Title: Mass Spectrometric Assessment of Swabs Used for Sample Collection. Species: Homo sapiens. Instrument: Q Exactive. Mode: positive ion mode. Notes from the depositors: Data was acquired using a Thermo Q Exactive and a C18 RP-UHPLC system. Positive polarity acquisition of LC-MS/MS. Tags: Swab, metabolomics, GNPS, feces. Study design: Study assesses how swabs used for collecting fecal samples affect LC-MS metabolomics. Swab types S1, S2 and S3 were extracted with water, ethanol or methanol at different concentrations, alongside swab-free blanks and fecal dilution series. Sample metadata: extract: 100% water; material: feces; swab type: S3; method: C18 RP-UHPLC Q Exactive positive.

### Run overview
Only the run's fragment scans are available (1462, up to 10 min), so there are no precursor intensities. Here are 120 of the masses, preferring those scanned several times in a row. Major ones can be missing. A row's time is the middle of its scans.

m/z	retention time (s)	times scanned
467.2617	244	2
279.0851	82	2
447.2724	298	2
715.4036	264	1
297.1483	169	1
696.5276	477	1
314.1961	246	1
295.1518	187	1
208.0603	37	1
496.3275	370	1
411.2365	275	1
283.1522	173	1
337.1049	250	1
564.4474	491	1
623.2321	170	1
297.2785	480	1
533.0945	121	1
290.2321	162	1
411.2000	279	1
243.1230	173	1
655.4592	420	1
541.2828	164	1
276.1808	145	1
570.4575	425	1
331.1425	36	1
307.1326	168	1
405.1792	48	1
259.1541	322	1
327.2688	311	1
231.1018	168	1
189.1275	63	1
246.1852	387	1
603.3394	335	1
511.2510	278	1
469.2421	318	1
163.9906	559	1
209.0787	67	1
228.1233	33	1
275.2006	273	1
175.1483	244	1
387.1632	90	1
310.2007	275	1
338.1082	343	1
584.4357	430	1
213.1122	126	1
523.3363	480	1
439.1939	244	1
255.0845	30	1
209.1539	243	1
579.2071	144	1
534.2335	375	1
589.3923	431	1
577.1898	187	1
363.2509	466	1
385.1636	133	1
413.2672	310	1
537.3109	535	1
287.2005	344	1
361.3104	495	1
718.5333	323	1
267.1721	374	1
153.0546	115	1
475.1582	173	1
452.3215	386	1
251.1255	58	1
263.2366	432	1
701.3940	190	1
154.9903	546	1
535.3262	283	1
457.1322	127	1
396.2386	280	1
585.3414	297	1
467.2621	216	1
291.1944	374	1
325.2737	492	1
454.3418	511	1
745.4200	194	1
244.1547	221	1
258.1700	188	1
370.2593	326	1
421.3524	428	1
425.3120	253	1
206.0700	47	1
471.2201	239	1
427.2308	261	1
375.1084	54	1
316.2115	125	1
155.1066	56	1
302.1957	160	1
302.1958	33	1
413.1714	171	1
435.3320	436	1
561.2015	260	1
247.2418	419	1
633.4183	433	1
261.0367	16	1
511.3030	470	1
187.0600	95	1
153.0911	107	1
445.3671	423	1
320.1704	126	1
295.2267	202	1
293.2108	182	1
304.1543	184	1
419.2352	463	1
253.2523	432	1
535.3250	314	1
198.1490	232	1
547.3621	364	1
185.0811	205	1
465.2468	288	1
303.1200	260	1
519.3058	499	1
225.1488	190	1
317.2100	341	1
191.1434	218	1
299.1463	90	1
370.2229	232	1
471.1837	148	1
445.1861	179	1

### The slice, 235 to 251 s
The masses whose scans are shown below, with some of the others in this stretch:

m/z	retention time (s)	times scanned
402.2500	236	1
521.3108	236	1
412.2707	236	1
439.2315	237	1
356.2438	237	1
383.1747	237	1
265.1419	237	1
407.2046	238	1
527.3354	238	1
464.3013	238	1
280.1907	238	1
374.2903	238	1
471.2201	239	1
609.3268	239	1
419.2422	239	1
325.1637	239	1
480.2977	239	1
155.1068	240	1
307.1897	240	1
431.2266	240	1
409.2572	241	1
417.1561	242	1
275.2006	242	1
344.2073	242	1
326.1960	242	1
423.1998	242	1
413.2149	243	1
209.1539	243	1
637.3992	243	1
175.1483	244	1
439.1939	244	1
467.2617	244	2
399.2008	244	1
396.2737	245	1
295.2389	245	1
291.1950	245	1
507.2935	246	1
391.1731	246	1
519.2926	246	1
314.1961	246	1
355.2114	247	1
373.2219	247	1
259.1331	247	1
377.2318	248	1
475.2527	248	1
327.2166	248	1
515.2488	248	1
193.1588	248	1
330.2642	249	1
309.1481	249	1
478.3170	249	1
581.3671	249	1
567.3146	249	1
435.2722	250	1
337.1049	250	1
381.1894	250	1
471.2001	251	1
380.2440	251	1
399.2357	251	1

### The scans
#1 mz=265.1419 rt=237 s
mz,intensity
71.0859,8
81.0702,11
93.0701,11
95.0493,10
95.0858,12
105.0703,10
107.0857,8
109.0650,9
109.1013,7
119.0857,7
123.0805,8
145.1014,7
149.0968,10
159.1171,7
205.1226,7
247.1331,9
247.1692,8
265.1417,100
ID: C13H22NaO4+; most likely C13H22O4 as [M+Na]+. No structure assigned. Confidence 0.73.
Fragment ions: 71.0859 C5H11+; 81.0702 C6H9+; 93.0701 C7H9+; 95.0493 C6H7O+; 95.0858 C7H11+; 105.0703 C8H9+; 107.0857 C8H11+; 109.0650 C7H9O+; 109.1013 C8H13+; 119.0857 C9H11+; 123.0805 C8H11O+; 145.1014 C11H13+; 149.0968 C10H13O+; 159.1171 C12H15+; 205.1226 C13H17O2+; 265.1417 precursor

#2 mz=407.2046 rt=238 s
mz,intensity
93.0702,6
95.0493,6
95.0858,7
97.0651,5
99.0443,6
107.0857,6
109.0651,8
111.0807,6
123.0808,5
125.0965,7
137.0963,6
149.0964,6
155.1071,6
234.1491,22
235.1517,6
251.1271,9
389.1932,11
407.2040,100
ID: Ion formula probably C20H32NaO7+. Confidence 0.53.
Fragment ions: 93.0702 C7H9+; 95.0493 C6H7O+; 95.0858 C7H11+; 97.0651 C6H9O+; 99.0443 C5H7O2+; 107.0857 C8H11+; 109.0651 C7H9O+; 111.0807 C7H11O+; 123.0808 C8H11O+; 125.0965 C8H13O+; 137.0963 C9H13O+; 149.0964 C10H13O+; 155.1071 C9H15O2+; 251.1271 C14H19O4+; 389.1932 C20H30NaO6+ (H2O lost); 407.2040 precursor

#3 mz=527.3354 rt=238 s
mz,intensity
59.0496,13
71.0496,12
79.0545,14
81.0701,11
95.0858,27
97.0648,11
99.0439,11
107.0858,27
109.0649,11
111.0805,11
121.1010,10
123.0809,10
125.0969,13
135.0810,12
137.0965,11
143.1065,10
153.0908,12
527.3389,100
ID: Low-mass fragments fit 137.0965 C9H13O+, 135.0810 C9H11O+, 125.0969 C8H13O+, 123.0809 C8H11O+, 121.1010 C9H13+, 111.0805 C7H11O+, 109.0649 C7H9O+, 107.0858 C8H11+, 97.0648 C6H9O+, 95.0858 C7H11+, 81.0701 C6H9+, 79.0545 C6H7+, 71.0496 C4H7O+, 59.0496 C3H7O+.

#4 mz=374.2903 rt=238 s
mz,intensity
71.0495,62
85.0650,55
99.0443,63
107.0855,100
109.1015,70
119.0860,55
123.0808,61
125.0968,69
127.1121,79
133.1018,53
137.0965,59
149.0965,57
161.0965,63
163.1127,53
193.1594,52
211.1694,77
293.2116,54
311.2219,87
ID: Ranked ion formulas (unconfirmed): C20H40NO5+ 0.88. Under C20H40NO5+: fragment formulas: 311.2219 C18H31O4+, 293.2116 C18H29O3+, 211.1694 C13H23O2+, 193.1594 C13H21O+, 163.1127 C11H15O+, 161.0965 C11H13O+, 149.0965 C10H13O+, 137.0965 C9H13O+, 133.1018 C10H13+, 127.1121 C8H15O+, 125.0968 C8H13O+, 123.0808 C8H11O+, 119.0860 C9H11+, 109.1015 C8H13+, 107.0855 C8H11+, 99.0443 C5H7O2+, 85.0650 C5H9O+, 71.0495 C4H7O+.

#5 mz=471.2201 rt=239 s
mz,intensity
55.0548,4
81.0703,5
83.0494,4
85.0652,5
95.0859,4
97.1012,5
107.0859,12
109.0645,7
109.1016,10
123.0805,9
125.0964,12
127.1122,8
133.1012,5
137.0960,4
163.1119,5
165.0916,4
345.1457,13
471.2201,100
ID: Ion formula probably C21H36NaO10+. This ion alone may not settle the call. Confidence 0.68.
Fragment ions: 55.0548 C4H7+; 81.0703 C6H9+; 83.0494 C5H7O+; 85.0652 C5H9O+; 95.0859 C7H11+; 97.1012 C7H13+; 107.0859 C8H11+; 109.0645 C7H9O+; 109.1016 C8H13+; 123.0805 C8H11O+; 125.0964 C8H13O+; 127.1122 C8H15O+; 133.1012 C10H13+; 137.0960 C9H13O+; 163.1119 C11H15O+; 165.0916 C10H13O2+; 471.2201 precursor

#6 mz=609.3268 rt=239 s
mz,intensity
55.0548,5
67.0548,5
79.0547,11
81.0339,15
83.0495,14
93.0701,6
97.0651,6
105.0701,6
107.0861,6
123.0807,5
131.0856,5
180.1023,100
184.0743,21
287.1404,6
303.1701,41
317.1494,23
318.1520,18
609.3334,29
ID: Ion formula probably C33H45N4O7+. A better scan would help confirm this. Confidence 0.72.
Fragment ions: 55.0548 C4H7+; 67.0548 C5H7+; 79.0547 C6H7+; 81.0339 C5H5O+; 83.0495 C5H7O+; 93.0701 C7H9+; 97.0651 C6H9O+; 105.0701 C8H9+; 107.0861 C8H11+; 123.0807 C8H11O+; 131.0856 C10H11+; 180.1023 C10H14NO2+; 287.1404 C16H19N2O3+; 303.1701 C17H23N2O3+; 317.1494 C17H21N2O4+; 609.3334 precursor
Ranked candidates for C33H44N4O7 [M+H]+: CCC1=C(C)C(Cc2[nH]c(Cc3[nH]c(CC4NC(=O)C(C)=C4CCO)c(C)c3CCC(=O)O)c(CCC(=O)O)c2C)NC1=O: 19%; CC=C1C(=O)NC(Cc2[nH]c(Cc3[nH]c(=CC4NC(=O)C(C)C4CC)c(=CO)c3CCC(=O)O)c(CCC(=O)O)c2C)C1C: 3%; CCC1C(=O)NC(Cc2[nH]c(Cc3[nH]c(C=C4NC(=O)C(C)C4CC)c(C)c3CCC(=O)O)c(CCC(=O)O)c2C)C1=CO: 3%; none of these: 75%

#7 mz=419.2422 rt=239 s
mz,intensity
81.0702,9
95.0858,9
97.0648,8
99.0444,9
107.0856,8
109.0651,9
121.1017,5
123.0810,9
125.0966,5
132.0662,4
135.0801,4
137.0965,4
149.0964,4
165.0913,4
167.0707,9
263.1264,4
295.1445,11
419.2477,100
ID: Low-mass fragments fit 149.0964 C10H13O+, 137.0965 C9H13O+, 132.0662 C5H10NO3+, 125.0966 C8H13O+, 123.0810 C8H11O+, 121.1017 C9H13+, 109.0651 C7H9O+, 107.0856 C8H11+, 99.0444 C5H7O2+, 97.0648 C6H9O+, 95.0858 C7H11+, 81.0702 C6H9+.

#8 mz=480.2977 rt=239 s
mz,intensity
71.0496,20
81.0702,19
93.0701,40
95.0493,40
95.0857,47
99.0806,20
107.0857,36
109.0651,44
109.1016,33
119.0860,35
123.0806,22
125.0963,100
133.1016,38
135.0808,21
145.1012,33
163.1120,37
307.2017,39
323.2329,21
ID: Low-mass fragments fit 163.1120 C11H15O+, 145.1012 C11H13+, 135.0808 C9H11O+, 133.1016 C10H13+, 125.0963 C8H13O+, 123.0806 C8H11O+, 119.0860 C9H11+, 109.1016 C8H13+, 109.0651 C7H9O+, 107.0857 C8H11+, 99.0806 C6H11O+, 95.0857 C7H11+, 95.0493 C6H7O+, 93.0701 C7H9+, 81.0702 C6H9+, 71.0496 C4H7O+.

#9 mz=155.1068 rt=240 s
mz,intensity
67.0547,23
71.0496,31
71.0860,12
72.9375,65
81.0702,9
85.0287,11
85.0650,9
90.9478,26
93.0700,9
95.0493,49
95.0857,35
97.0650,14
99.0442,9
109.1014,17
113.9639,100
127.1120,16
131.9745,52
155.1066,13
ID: C9H15O2+; most likely C9H14O2 as [M+H]+. No structure assigned.

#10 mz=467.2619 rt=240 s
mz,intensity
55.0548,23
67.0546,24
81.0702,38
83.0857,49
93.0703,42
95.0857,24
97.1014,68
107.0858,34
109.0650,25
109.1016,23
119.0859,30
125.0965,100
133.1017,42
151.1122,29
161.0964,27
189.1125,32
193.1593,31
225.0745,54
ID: C23H40NaO8+; most likely C23H40O8 as [M+Na]+. No structure assigned. A better scan would help confirm this. Confidence 0.85.
Fragment ions: 55.0548 C4H7+; 67.0546 C5H7+; 81.0702 C6H9+; 83.0857 C6H11+; 93.0703 C7H9+; 95.0857 C7H11+; 97.1014 C7H13+; 107.0858 C8H11+; 109.0650 C7H9O+; 109.1016 C8H13+; 119.0859 C9H11+; 125.0965 C8H13O+; 133.1017 C10H13+; 151.1122 C10H15O+; 161.0964 C11H13O+; 189.1125 C9H17O4+; 193.1593 C13H21O+; 225.0745 C9H14NaO5+

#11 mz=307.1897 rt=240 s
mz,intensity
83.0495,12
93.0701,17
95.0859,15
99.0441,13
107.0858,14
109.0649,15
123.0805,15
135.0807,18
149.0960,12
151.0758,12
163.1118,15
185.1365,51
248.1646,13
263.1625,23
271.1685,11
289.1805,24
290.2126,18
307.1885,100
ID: Precursor loses H2O to 289.1805, 2 H2O to 271.1685. Low-mass fragments fit 163.1118 C11H15O+, 135.0807 C9H11O+, 123.0805 C8H11O+, 109.0649 C7H9O+, 107.0858 C8H11+, 99.0441 C5H7O2+, 95.0859 C7H11+, 93.0701 C7H9+, 83.0495 C5H7O+.

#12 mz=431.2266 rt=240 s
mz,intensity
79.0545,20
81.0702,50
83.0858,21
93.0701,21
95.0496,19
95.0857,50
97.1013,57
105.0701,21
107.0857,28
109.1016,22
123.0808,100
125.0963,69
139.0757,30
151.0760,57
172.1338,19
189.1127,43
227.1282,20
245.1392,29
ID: Ion formula probably C21H35O9+.
Fragment ions: 79.0545 C6H7+; 81.0702 C6H9+; 83.0858 C6H11+; 93.0701 C7H9+; 95.0496 C6H7O+; 95.0857 C7H11+; 97.1013 C7H13+; 105.0701 C8H9+; 107.0857 C8H11+; 109.1016 C8H13+; 123.0808 C8H11O+; 125.0963 C8H13O+; 139.0757 C8H11O2+; 151.0760 C9H11O2+; 189.1127 C9H17O4+; 227.1282 C12H19O4+; 245.1392 C12H21O5+

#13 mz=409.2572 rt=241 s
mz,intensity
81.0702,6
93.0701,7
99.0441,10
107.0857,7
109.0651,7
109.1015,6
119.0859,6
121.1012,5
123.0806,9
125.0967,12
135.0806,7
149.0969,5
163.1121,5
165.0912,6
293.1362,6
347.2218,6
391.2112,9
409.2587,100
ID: Low-mass fragments fit 163.1121 C11H15O+, 149.0969 C10H13O+, 135.0806 C9H11O+, 125.0967 C8H13O+, 123.0806 C8H11O+, 121.1012 C9H13+, 119.0859 C9H11+, 109.1015 C8H13+, 109.0651 C7H9O+, 107.0857 C8H11+, 99.0441 C5H7O2+, 93.0701 C7H9+, 81.0702 C6H9+.

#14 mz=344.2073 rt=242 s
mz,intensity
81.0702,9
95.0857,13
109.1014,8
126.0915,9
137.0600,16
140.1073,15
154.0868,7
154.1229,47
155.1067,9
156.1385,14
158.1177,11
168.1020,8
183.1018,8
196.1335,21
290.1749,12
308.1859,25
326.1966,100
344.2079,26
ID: C17H30NO6+; most likely C17H29NO6 as [M+H]+. No structure assigned. Confidence 0.86.
Fragment ions: 81.0702 C6H9+; 95.0857 C7H11+; 109.1014 C8H13+; 126.0915 C7H12NO+; 137.0600 C8H9O2+; 140.1073 C8H14NO+; 154.0868 C8H12NO2+; 154.1229 C9H16NO+; 155.1067 C9H15O2+; 156.1385 C9H18NO+; 158.1177 C8H16NO2+; 168.1020 C9H14NO2+; 183.1018 C10H15O3+; 196.1335 C11H18NO2+; 290.1749 C17H24NO3+ (3 H2O lost); 308.1859 C17H26NO4+ (2 H2O lost); 326.1966 C17H28NO5+ (H2O lost); 344.2079 precursor

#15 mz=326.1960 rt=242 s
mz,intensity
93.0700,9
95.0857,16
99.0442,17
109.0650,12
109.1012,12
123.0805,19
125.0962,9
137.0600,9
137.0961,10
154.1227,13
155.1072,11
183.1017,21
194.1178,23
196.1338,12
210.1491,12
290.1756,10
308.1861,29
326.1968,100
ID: Comes out with scan 14, and together they fit one molecule, C17H29NO6, as [M+H]+ there and [M+H-H2O]+ here. So this ion is probably C17H28NO5+.
Fragment ions: 93.0700 C7H9+; 95.0857 C7H11+; 99.0442 C5H7O2+; 109.0650 C7H9O+; 109.1012 C8H13+; 123.0805 C8H11O+; 125.0962 C8H13O+; 137.0600 C8H9O2+; 137.0961 C9H13O+; 154.1227 C9H16NO+; 155.1072 C9H15O2+; 183.1017 C10H15O3+; 194.1178 C11H16NO2+; 196.1338 C11H18NO2+; 210.1491 C12H20NO2+; 290.1756 C17H24NO3+ (2 H2O lost); 308.1861 C17H26NO4+ (H2O lost); 326.1968 precursor

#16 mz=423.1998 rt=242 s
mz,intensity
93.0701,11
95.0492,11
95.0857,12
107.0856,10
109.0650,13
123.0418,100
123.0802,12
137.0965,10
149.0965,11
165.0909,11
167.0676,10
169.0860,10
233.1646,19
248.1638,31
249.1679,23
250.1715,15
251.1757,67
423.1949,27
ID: Ion formula probably C20H32NaO8+. This ion alone may not settle the call. Confidence 0.77.
Fragment ions: 93.0701 C7H9+; 95.0492 C6H7O+; 95.0857 C7H11+; 107.0856 C8H11+; 109.0650 C7H9O+; 123.0418 C5H8NaO2+; 123.0802 C8H11O+; 137.0965 C9H13O+; 149.0965 C10H13O+; 165.0909 C10H13O2+; 167.0676 C7H12NaO3+; 169.0860 C9H13O3+; 250.1715 C19H22+•; 423.1949 precursor

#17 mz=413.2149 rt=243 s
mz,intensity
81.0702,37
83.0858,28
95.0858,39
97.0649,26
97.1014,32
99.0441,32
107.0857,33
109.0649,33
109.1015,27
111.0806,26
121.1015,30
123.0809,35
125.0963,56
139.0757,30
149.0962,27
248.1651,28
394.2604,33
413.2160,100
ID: Low-mass fragments fit 149.0962 C10H13O+, 125.0963 C8H13O+, 123.0809 C8H11O+, 121.1015 C9H13+, 111.0806 C7H11O+, 109.1015 C8H13+, 109.0649 C7H9O+, 107.0857 C8H11+, 99.0441 C5H7O2+, 97.1014 C7H13+, 97.0649 C6H9O+, 95.0858 C7H11+, 83.0858 C6H11+, 81.0702 C6H9+.

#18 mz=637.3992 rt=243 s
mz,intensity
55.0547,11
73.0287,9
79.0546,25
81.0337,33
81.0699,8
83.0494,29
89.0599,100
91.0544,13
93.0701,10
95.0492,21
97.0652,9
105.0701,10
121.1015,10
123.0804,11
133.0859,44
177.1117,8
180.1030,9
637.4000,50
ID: Low-mass fragments fit 133.0859 C6H13O3+, 123.0804 C8H11O+, 121.1015 C9H13+, 105.0701 C8H9+, 97.0652 C6H9O+, 95.0492 C6H7O+, 93.0701 C7H9+, 91.0544 C7H7+, 89.0599 C4H9O2+, 83.0494 C5H7O+, 81.0699 C6H9+, 81.0337 C5H5O+, 79.0546 C6H7+, 73.0287 C3H5O2+, 55.0547 C4H7+. Often a marker: 133.0859 (polyethylene glycol unit), 89.0599 (polyethylene glycol unit); isomers are possible.

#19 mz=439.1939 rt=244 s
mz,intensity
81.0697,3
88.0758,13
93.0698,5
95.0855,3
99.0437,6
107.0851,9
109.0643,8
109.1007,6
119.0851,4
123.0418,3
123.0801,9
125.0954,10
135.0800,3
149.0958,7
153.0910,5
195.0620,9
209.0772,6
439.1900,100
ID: Low-mass fragments fit 119.0851 C9H11+, 109.1007 C8H13+, 107.0851 C8H11+, 95.0855 C7H11+, 93.0698 C7H9+, 88.0758 C4H10NO+, 81.0697 C6H9+.

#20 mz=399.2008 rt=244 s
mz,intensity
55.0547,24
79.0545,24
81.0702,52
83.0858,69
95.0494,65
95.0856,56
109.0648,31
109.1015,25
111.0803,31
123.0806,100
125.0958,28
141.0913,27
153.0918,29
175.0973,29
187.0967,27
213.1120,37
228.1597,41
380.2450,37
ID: Ion formula probably C20H31O8+. Confidence 0.78.
Fragment ions: 55.0547 C4H7+; 79.0545 C6H7+; 81.0702 C6H9+; 83.0858 C6H11+; 95.0494 C6H7O+; 95.0856 C7H11+; 109.0648 C7H9O+; 109.1015 C8H13+; 111.0803 C7H11O+; 123.0806 C8H11O+; 125.0958 C8H13O+; 141.0913 C8H13O2+; 153.0918 C9H13O2+; 175.0973 C8H15O4+; 187.0967 C9H15O4+; 213.1120 C11H17O4+

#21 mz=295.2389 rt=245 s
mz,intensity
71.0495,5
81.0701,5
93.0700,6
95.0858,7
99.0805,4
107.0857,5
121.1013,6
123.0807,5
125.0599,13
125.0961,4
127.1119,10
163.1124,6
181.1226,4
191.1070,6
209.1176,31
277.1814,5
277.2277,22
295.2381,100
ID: Precursor loses H2O to 277.2277. Low-mass fragments fit 163.1124 C11H15O+, 127.1119 C8H15O+, 125.0961 C8H13O+, 125.0599 C7H9O2+, 123.0807 C8H11O+, 121.1013 C9H13+, 107.0857 C8H11+, 99.0805 C6H11O+, 95.0858 C7H11+, 93.0700 C7H9+, 81.0701 C6H9+, 71.0495 C4H7O+.

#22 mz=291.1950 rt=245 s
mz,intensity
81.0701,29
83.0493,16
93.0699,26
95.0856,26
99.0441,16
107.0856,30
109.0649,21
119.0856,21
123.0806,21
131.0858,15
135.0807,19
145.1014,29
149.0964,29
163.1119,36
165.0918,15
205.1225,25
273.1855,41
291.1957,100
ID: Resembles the [M+H-H2O]+ spectrum of FA 18:4;O (m/z 275.2006); the precursor differs by +O. That gives C18H27O3+. The formula is firmer than the structure.
Fragment ions: 81.0701 C6H9+; 83.0493 C5H7O+; 93.0699 C7H9+; 95.0856 C7H11+; 107.0856 C8H11+; 109.0649 C7H9O+; 119.0856 C9H11+; 123.0806 C8H11O+; 131.0858 C10H11+; 135.0807 C9H11O+; 145.1014 C11H13+; 149.0964 C10H13O+; 163.1119 C11H15O+; 165.0918 C10H13O2+; 273.1855 C18H25O2+ (H2O lost); 291.1957 precursor

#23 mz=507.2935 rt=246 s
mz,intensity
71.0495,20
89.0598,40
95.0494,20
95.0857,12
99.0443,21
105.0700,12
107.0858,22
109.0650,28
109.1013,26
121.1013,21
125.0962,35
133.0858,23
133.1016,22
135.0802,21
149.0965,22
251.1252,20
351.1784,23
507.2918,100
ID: Low-mass fragments fit 149.0965 C10H13O+, 133.1016 C10H13+, 125.0962 C8H13O+, 121.1013 C9H13+, 109.1013 C8H13+, 109.0650 C7H9O+, 107.0858 C8H11+, 105.0700 C8H9+, 99.0443 C5H7O2+, 95.0857 C7H11+, 95.0494 C6H7O+, 89.0598 C4H9O2+, 71.0495 C4H7O+. Often a marker: 89.0598 (polyethylene glycol unit); isomers are possible. Ranked ion formulas (unconfirmed): C26H44NaO8+ 0.19.

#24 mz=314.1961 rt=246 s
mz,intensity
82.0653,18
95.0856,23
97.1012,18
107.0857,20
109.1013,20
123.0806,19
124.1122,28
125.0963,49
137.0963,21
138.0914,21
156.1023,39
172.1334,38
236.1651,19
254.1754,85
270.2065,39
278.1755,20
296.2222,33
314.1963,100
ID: Ion formula probably C16H28NO5+. Confidence 0.85.
Fragment ions: 82.0653 C5H8N+; 95.0856 C7H11+; 97.1012 C7H13+; 107.0857 C8H11+; 109.1013 C8H13+; 123.0806 C8H11O+; 124.1122 C8H14N+; 125.0963 C8H13O+; 137.0963 C9H13O+; 138.0914 C8H12NO+; 156.1023 C8H14NO2+; 172.1334 C9H18NO2+; 236.1651 C14H22NO2+ (C2H6O3 lost); 254.1754 C14H24NO3+ (C2H4O2 lost); 270.2065 C15H28NO3+ (CO2 lost); 278.1755 C16H24NO3+ (2 H2O lost); 314.1963 precursor

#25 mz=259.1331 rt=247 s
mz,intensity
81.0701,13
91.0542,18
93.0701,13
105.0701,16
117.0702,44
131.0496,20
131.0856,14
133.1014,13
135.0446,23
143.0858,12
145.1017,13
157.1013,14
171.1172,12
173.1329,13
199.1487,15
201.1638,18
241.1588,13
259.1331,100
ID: Ion formula C16H19O3+; adduct and structure open. Confidence 0.95.
Fragment ions: 81.0701 C6H9+; 91.0542 C7H7+; 93.0701 C7H9+; 105.0701 C8H9+; 117.0702 C9H9+; 131.0496 C9H7O+; 131.0856 C10H11+; 133.1014 C10H13+; 135.0446 C8H7O2+; 143.0858 C11H11+; 145.1017 C11H13+; 157.1013 C12H13+; 171.1172 C13H15+ (C3H4O3 lost); 173.1329 C13H17+ (C3H2O3 lost); 259.1331 precursor

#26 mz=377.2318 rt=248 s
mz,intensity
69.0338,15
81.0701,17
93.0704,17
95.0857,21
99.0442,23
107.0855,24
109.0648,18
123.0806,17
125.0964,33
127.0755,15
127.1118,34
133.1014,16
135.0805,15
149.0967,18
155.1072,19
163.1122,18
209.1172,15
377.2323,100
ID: Ion formula probably C22H33O5+. Confidence 0.84.
Fragment ions: 69.0338 C4H5O+; 81.0701 C6H9+; 93.0704 C7H9+; 95.0857 C7H11+; 99.0442 C5H7O2+; 107.0855 C8H11+; 109.0648 C7H9O+; 123.0806 C8H11O+; 125.0964 C8H13O+; 127.0755 C7H11O2+; 127.1118 C8H15O+; 133.1014 C10H13+; 135.0805 C9H11O+; 149.0967 C10H13O+; 155.1072 C9H15O2+; 163.1122 C11H15O+; 209.1172 C12H17O3+; 377.2323 precursor

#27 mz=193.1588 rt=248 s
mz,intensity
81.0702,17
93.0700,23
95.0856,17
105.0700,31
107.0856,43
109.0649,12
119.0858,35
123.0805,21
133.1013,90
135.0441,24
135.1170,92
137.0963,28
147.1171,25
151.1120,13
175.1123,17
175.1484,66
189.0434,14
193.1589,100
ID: Ion formula C13H21O+; adduct and structure open. Confidence 1.00.
Fragment ions: 81.0702 C6H9+; 93.0700 C7H9+; 95.0856 C7H11+ (C6H10O lost); 105.0700 C8H9+ (C5H12O lost); 107.0856 C8H11+ (C5H10O lost); 109.0649 C7H9O+ (C6H12 lost); 119.0858 C9H11+ (C4H10O lost); 123.0805 C8H11O+ (C5H10 lost); 133.1013 C10H13+ (C3H8O lost); 135.1170 C10H15+ (C3H6O lost); 137.0963 C9H13O+ (C4H8 lost); 147.1171 C11H15+ (C2H6O lost); 151.1120 C10H15O+ (C3H6 lost); 175.1484 C13H19+ (H2O lost); 193.1589 precursor

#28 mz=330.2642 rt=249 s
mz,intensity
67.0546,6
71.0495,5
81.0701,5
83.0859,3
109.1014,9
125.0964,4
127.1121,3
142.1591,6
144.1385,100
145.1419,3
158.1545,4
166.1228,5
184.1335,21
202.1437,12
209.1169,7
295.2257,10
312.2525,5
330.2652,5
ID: Ion formula probably C18H36NO4+. Confidence 0.88.
Fragment ions: 67.0546 C5H7+; 71.0495 C4H7O+; 81.0701 C6H9+; 109.1014 C8H13+; 125.0964 C8H13O+; 142.1591 C9H20N+; 144.1385 C8H18NO+; 166.1228 C10H16NO+; 184.1335 C10H18NO2+; 202.1437 C10H20NO3+; 312.2525 C18H34NO3+ (H2O lost); 330.2652 precursor

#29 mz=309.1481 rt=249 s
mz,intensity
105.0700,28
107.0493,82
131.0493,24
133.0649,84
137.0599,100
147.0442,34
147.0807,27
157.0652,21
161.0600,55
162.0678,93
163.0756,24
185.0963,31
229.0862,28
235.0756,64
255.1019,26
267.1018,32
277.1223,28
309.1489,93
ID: Ion formula C20H21O3+; adduct and structure open. Confidence 0.98.
Fragment ions: 105.0700 C8H9+; 107.0493 C7H7O+; 131.0493 C9H7O+; 133.0649 C9H9O+; 137.0599 C8H9O2+; 147.0442 C9H7O2+; 147.0807 C10H11O+; 157.0652 C11H9O+; 161.0600 C10H9O2+; 162.0678 C10H10O2+•; 163.0756 C10H11O2+; 185.0963 C13H13O+; 229.0862 C14H13O3+ (C6H8 lost); 235.0756 C16H11O2+ (C4H10O lost); 255.1019 C16H15O3+ (C4H6 lost); 267.1018 C17H15O3+ (C3H6 lost); 277.1223 C19H17O2+ (CH4O lost); 309.1489 precursor

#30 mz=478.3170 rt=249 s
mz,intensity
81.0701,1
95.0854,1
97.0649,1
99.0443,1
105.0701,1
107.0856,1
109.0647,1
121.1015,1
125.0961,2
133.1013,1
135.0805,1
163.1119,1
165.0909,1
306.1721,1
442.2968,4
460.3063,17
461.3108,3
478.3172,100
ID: Ion formula probably C27H44NO6+. Confidence 0.70.
Fragment ions: 81.0701 C6H9+; 95.0854 C7H11+; 97.0649 C6H9O+; 99.0443 C5H7O2+; 105.0701 C8H9+; 107.0856 C8H11+; 109.0647 C7H9O+; 121.1015 C9H13+; 125.0961 C8H13O+; 133.1013 C10H13+; 135.0805 C9H11O+; 163.1119 C11H15O+; 165.0909 C10H13O2+; 442.2968 C27H40NO4+ (2 H2O lost); 460.3063 C27H42NO5+ (H2O lost); 478.3172 precursor

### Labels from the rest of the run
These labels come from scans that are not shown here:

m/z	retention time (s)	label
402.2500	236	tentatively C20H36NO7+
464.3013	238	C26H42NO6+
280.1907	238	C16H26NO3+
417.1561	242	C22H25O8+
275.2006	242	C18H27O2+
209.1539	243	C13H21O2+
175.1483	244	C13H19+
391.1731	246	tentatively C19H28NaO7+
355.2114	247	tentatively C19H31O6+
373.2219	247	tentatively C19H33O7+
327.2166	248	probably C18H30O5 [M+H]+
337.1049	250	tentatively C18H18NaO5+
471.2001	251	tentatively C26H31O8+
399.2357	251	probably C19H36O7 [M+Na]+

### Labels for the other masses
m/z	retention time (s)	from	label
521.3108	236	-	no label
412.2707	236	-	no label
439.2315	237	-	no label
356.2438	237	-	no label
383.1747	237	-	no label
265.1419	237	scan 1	probably C13H22O4 [M+Na]+
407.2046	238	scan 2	tentatively C20H32NaO7+
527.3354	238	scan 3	no label
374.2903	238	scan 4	no label
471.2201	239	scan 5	tentatively C21H36NaO10+
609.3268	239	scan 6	tentatively C33H45N4O7+
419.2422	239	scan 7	no label
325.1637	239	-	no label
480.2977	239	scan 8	no label
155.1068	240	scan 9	probably C9H14O2 [M+H]+
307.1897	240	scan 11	no label
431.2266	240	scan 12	tentatively C21H35O9+
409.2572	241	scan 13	no label
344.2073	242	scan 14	probably C17H29NO6 [M+H]+
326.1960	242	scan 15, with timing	probably [M+H-H2O]+ of the molecule that gives 344.2073 (C17H29NO6)
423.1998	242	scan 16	tentatively C20H32NaO8+
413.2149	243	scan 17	no label
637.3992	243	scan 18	no label
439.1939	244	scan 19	no label
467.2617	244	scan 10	probably C23H40O8 [M+Na]+
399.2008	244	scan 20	tentatively C20H31O8+
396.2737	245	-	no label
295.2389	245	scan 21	no label
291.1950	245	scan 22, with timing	probably [M+H-2H2O]+ of the molecule that gives 327.2166 (C18H30O5)
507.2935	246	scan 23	no label
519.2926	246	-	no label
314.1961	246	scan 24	tentatively C16H28NO5+
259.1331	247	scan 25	C16H19O3+
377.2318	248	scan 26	tentatively C22H33O5+
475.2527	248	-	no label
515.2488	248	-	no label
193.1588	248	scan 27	C13H21O+
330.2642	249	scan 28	tentatively C18H36NO4+
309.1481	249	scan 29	C20H21O3+
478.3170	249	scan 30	tentatively C27H44NO6+
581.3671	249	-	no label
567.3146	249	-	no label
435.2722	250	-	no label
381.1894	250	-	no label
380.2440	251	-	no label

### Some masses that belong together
- At 242 s, 2 masses probably come from one molecule, C17H29NO6: 344.2073 [M+H]+ and 326.1960 [M+H-H2O]+.
- At 248 s, 2 masses probably come from one molecule, C18H30O5: 327.2166 [M+H]+ and 291.1950 [M+H-2H2O]+.